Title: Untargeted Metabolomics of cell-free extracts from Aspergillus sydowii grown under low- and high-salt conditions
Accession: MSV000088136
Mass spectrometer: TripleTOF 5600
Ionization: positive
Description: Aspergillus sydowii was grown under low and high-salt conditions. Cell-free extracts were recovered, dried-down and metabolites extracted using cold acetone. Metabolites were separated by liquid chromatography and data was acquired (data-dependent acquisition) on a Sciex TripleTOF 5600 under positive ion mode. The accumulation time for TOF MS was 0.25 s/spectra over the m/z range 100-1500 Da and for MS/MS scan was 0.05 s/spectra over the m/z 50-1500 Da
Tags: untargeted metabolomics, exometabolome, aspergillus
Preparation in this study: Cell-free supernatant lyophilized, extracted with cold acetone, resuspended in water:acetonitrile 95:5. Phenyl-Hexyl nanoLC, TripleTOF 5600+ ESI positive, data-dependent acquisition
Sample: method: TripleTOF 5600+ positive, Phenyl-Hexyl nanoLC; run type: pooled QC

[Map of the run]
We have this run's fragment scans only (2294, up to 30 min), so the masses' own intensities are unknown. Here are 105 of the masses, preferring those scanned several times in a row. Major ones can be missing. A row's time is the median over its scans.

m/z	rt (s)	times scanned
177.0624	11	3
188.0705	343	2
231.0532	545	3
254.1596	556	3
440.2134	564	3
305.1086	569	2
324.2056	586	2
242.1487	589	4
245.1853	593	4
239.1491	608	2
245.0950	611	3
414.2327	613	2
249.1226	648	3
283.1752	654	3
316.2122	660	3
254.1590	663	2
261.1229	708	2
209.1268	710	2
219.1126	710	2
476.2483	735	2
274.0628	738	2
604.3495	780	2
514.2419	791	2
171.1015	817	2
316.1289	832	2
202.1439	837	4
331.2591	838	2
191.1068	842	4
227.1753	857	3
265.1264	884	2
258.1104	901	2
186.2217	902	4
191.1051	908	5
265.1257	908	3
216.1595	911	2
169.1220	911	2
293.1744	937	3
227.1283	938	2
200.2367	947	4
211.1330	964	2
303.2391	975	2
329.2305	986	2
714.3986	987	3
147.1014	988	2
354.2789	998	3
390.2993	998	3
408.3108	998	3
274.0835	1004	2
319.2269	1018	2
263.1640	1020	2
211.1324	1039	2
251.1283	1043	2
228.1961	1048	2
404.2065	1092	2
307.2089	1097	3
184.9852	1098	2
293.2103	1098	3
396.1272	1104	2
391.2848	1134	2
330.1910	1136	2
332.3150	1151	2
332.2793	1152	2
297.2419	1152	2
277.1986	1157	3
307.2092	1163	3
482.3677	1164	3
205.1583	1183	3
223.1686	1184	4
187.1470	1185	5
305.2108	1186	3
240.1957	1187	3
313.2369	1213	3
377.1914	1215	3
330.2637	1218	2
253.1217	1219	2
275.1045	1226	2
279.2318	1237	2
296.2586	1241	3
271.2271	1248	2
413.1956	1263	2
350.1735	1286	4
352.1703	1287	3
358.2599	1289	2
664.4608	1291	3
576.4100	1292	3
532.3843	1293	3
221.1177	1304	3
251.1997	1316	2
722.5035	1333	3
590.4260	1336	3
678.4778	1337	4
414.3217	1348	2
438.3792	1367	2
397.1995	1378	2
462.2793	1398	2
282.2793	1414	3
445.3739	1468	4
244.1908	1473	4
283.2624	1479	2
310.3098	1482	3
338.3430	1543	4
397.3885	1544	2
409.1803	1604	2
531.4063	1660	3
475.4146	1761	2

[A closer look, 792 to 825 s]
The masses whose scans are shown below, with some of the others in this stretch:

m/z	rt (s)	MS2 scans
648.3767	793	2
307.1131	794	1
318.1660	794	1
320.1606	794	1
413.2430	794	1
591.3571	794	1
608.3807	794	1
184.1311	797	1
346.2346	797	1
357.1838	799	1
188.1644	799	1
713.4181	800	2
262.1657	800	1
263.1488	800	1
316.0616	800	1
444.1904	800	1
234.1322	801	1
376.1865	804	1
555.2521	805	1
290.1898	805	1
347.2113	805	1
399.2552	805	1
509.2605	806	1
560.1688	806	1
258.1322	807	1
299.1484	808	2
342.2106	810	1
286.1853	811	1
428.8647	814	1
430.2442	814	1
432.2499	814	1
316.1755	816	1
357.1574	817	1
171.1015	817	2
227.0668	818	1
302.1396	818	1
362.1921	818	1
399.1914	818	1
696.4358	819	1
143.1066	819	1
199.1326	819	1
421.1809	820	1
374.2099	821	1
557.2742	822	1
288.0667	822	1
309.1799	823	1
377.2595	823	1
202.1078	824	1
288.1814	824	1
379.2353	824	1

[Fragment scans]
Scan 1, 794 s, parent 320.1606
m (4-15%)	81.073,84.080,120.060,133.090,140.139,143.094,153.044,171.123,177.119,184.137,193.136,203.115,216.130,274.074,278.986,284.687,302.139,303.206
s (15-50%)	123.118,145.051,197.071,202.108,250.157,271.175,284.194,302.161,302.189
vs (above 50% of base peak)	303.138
Low-mass fragments fit 123.118 C9H15+, 84.080 C5H10N+.

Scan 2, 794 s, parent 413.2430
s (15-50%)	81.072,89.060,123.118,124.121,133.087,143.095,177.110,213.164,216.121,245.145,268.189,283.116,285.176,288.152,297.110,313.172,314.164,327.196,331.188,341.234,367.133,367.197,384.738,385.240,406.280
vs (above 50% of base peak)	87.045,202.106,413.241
Low-mass fragments fit 89.060 C4H9O2+, 87.045 C4H7O2+.

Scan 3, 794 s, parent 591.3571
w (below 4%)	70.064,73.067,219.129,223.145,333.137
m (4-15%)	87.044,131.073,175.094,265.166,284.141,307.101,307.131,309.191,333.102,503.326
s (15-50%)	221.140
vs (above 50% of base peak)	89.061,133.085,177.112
C26H54O14, [M+H]+: HO-PEG13-OH or an isomer (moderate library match). OCCOCCOCCOCCOCCOCCOCCOCCOCCOCCOCCOCCOCCO.
Fragment ions: 265.166 C12H25O6+; 221.140 C10H21O5+; 177.112 C8H17O4+; 133.085 C6H13O3+; 89.061 C4H9O2+; 87.044 C4H7O2+

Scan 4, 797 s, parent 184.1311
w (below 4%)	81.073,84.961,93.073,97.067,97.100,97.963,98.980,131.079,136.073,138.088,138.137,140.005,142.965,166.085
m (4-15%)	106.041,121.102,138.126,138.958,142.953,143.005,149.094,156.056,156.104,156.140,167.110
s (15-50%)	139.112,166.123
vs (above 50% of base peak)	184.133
Precursor loses H2O + NH3 to 149.094, CH2O2 to 138.126. Low-mass fragments fit 97.100 C7H13+.

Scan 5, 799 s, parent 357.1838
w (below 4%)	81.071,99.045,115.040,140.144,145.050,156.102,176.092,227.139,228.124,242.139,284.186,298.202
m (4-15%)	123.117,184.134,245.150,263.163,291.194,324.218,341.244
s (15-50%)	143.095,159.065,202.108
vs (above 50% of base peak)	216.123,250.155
Ranked ion formulas (unconfirmed): C17H29N2O4S+ 0.20. Low-mass fragments fit 123.117 C9H15+.

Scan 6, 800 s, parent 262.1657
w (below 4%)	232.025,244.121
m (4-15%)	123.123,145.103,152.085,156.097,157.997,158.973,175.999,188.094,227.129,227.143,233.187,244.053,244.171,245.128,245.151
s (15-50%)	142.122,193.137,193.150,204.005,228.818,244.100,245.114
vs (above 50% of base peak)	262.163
Precursor loses H2O + NH3 to 227.129. Low-mass fragments fit 145.103 C11H13+.

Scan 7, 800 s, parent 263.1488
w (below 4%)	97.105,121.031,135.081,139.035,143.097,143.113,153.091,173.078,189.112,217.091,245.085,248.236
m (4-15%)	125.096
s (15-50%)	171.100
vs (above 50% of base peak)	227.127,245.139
Likely formula C12H22O6 ([M+H]+, ion C12H23O6+). Class: Hydroxy acids and derivatives.
Fragment ions: 245.139 C12H21O5+ (H2O lost); 227.127 C12H19O4+ (2 H2O lost); 125.096 C8H13O+

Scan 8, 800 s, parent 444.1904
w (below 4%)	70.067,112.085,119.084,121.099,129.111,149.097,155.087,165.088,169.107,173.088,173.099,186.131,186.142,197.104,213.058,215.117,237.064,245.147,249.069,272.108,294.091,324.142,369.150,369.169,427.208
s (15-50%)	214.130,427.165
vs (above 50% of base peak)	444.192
Likely formula C18H29N5O6S ([M+H]+, ion C18H30N5O6S+). Class: Carboxylic acids and derivatives.
Fragment ions: 444.192 precursor; 427.165 C18H27N4O6S+ (NH3 lost); 369.150 C17H25N2O5S+ (CH5N3O lost); 294.091 C13H16N3O3S+; 249.069 C12H13N2O2S+; 214.130 C8H16N5O2+; 213.058 C10H13O3S+; 197.104 C8H13N4O2+; 186.131 C10H20NS+; 173.099 C9H17OS+; 165.088 C5H13N2O4+; 149.097 C10H13O+

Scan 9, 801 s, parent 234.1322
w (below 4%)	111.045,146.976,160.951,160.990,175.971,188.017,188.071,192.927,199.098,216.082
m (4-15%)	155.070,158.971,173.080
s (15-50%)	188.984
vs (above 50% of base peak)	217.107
Tentatively Lactone G (AA-DEG), O=C1CCCCC(=O)OCCOCCO1 (C10H16O5, [M+NH4]+). This spectrum alone may not be enough to confirm it.
Fragment ions: 217.107 C10H17O5+ (NH3 lost); 173.080 C8H13O4+ (C2H7NO lost); 155.070 C8H11O3+
Ranked candidates for C10H16O5 [M+NH4]+: Lactone G (AA-DEG), O=C1CCCCC(=O)OCCOCCO1 (0.51); not listed (0.49)

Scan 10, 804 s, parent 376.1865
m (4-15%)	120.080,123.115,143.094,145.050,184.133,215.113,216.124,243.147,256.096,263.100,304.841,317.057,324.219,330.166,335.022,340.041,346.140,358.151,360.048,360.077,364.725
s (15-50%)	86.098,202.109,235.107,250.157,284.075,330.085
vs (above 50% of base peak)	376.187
Best ion formula, uncertain: C19H26N3O5+.
Fragment ions: 376.187 precursor; 358.151 C19H22N2O5+•; 346.140 C17H20N3O5+ (C2H6 lost); 256.096 C15H14NO3+; 235.107 C12H15N2O3+; 216.124 C10H18NO4+; 202.109 C9H16NO4+; 184.133 C10H18NO2+; 145.050 C6H9O4+; 120.080 C8H10N+

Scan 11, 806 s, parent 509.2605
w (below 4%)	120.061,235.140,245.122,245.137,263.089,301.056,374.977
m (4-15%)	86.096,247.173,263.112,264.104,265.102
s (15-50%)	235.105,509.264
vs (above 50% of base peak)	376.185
Likely formula C24H36N4O8 ([M+H]+, ion C24H37N4O8+). Class: Polypeptides.
Fragment ions: 509.264 precursor; 264.104 C17H14NO2+; 86.096 C5H12N+

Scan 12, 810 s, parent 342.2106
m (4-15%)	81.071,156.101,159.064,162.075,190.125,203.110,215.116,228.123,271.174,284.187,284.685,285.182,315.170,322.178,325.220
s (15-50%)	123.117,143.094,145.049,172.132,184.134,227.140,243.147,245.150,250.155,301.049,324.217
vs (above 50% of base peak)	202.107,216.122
Low-mass fragments fit 123.117 C9H15+, 81.071 C6H9+.

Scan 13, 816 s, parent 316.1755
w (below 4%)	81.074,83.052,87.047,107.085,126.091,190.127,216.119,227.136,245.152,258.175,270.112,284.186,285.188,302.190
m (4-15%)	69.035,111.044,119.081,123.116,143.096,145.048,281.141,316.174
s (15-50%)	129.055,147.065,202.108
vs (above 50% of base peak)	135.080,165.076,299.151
The ion is C15H26NO6+.
Fragment ions: 316.174 precursor; 299.151 C15H23O6+ (NH3 lost); 281.141 C15H21O5+ (H2O + NH3 lost); 202.108 C9H16NO4+; 165.076 C6H13O5+; 147.065 C6H11O4+; 135.080 C9H11O+; 129.055 C6H9O3+; 123.116 C9H15+; 111.044 C6H7O2+

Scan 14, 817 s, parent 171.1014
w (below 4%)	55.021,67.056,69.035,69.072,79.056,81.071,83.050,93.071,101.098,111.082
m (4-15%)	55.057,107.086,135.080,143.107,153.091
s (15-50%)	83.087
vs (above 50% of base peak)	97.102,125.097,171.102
The ion is C9H15O3+.
Fragment ions: 171.102 precursor; 153.091 C9H13O2+ (H2O lost); 143.107 C8H15O2+ (CO lost); 135.080 C9H11O+ (2 H2O lost); 125.097 C8H13O+ (CH2O2 lost); 107.086 C8H11+ (CH2O2 + H2O lost); 97.102 C7H13+ (C2H2O3 lost)

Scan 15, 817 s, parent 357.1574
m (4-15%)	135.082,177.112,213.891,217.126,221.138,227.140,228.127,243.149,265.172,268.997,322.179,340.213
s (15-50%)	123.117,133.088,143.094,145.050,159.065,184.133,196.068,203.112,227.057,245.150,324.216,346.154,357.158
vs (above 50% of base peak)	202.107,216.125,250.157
Low-mass fragments fit 123.117 C9H15+.

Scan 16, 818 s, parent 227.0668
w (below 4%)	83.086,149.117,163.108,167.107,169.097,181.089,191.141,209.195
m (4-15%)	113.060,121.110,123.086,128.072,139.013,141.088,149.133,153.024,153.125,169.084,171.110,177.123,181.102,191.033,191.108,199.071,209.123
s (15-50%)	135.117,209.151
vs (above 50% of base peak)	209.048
No confident match or formula.

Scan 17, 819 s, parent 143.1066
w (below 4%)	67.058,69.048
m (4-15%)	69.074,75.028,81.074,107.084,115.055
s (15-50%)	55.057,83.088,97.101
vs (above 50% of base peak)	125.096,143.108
The ion is C8H15O2+. Another ion of the same compound would help confirm this.
Fragment ions: 143.108 precursor; 125.096 C8H13O+ (H2O lost); 97.101 C7H13+ (CH2O2 lost)

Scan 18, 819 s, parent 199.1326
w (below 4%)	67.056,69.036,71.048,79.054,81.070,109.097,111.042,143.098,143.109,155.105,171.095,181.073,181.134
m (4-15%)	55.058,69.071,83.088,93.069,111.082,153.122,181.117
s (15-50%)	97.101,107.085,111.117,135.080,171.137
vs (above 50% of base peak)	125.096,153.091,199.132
The ion is C11H19O3+.
Fragment ions: 199.132 precursor; 171.137 C10H19O2+ (CO lost); 153.091 C9H13O2+ (C2H6O lost); 135.080 C9H11O+; 125.096 C8H13O+ (C3H6O2 lost); 111.117 C8H15+ (C3H4O3 lost); 107.085 C8H11+ (C3H8O3 lost); 97.101 C7H13+; 93.069 C7H9+; 69.071 C5H9+

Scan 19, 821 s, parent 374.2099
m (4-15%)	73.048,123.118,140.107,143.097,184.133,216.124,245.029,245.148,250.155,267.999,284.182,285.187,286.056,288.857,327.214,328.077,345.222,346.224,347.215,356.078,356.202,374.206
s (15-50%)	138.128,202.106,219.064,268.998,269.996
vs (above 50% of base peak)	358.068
Low-mass fragments fit 138.128 C9H16N+, 123.118 C9H15+.

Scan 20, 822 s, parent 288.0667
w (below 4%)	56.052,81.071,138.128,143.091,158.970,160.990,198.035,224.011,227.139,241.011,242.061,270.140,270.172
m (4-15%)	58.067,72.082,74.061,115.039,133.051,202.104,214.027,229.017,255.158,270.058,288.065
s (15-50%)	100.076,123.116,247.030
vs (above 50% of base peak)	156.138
Low-mass fragments fit 115.039 C5H7O3+, 74.061 C3H8NO+.

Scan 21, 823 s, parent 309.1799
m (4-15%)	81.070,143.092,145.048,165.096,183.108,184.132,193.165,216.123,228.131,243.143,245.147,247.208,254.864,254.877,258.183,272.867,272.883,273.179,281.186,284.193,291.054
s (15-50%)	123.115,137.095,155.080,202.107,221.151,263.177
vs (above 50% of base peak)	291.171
Best ion formula, uncertain: C16H25N2O4+.
Fragment ions: 291.171 C16H23N2O3+ (H2O lost); 281.186 C15H25N2O3+ (CO lost); 263.177 C15H23N2O2+ (CH2O2 lost); 221.151 C9H21N2O4+ (C7H4 lost); 216.123 C10H18NO4+ (C6H7N lost); 202.107 C9H16NO4+; 137.095 C9H13O+; 81.070 C6H9+

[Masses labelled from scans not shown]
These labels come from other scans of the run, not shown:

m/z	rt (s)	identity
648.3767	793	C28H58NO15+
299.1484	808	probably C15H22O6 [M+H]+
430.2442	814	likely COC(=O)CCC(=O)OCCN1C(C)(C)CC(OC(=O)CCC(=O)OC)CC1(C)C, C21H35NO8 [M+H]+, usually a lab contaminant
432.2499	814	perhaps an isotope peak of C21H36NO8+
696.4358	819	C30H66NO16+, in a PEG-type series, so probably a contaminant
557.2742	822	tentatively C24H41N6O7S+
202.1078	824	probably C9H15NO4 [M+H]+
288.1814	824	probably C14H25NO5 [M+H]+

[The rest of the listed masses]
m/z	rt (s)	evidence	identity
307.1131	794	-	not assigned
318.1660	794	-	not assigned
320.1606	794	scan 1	not assigned
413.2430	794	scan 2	not assigned
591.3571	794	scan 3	tentatively HO-PEG13-OH or an isomer, C26H54O14 [M+H]+, usually a lab contaminant
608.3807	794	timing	probably [M+NH4]+ of the molecule that gives 591.3571 (tentatively HO-PEG13-OH or an isomer), usually a lab contaminant
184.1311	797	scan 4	not assigned
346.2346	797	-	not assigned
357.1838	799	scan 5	not assigned
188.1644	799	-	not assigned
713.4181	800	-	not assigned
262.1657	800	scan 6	not assigned
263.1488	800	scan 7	probably C12H22O6 [M+H]+
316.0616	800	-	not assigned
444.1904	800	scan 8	probably C18H29N5O6S [M+H]+
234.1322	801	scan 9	tentatively Lactone G (AA-DEG), C10H16O5 [M+NH4]+, usually a lab contaminant
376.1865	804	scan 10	tentatively C19H26N3O5+
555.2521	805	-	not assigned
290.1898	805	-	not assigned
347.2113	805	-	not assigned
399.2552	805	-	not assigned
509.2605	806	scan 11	probably C24H36N4O8 [M+H]+
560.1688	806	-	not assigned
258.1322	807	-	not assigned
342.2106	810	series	likely an ethoxylated polymer, in a series with steps of C2H4O
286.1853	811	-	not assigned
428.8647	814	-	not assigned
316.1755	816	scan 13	C15H26NO6+
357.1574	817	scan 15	not assigned
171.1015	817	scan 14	C9H15O3+
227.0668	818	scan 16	not assigned
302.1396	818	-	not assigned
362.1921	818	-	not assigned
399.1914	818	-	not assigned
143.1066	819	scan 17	probably C8H15O2+
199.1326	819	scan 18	C11H19O3+
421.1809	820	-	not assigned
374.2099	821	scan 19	not assigned
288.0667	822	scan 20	not assigned
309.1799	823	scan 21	tentatively C16H25N2O4+
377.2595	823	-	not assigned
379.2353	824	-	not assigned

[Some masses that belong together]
- At 794 s, 2 masses probably come from one molecule, tentatively HO-PEG13-OH or an isomer (C26H54O14), usually a lab contaminant: 591.3571 [M+H]+ and 608.3807 [M+NH4]+.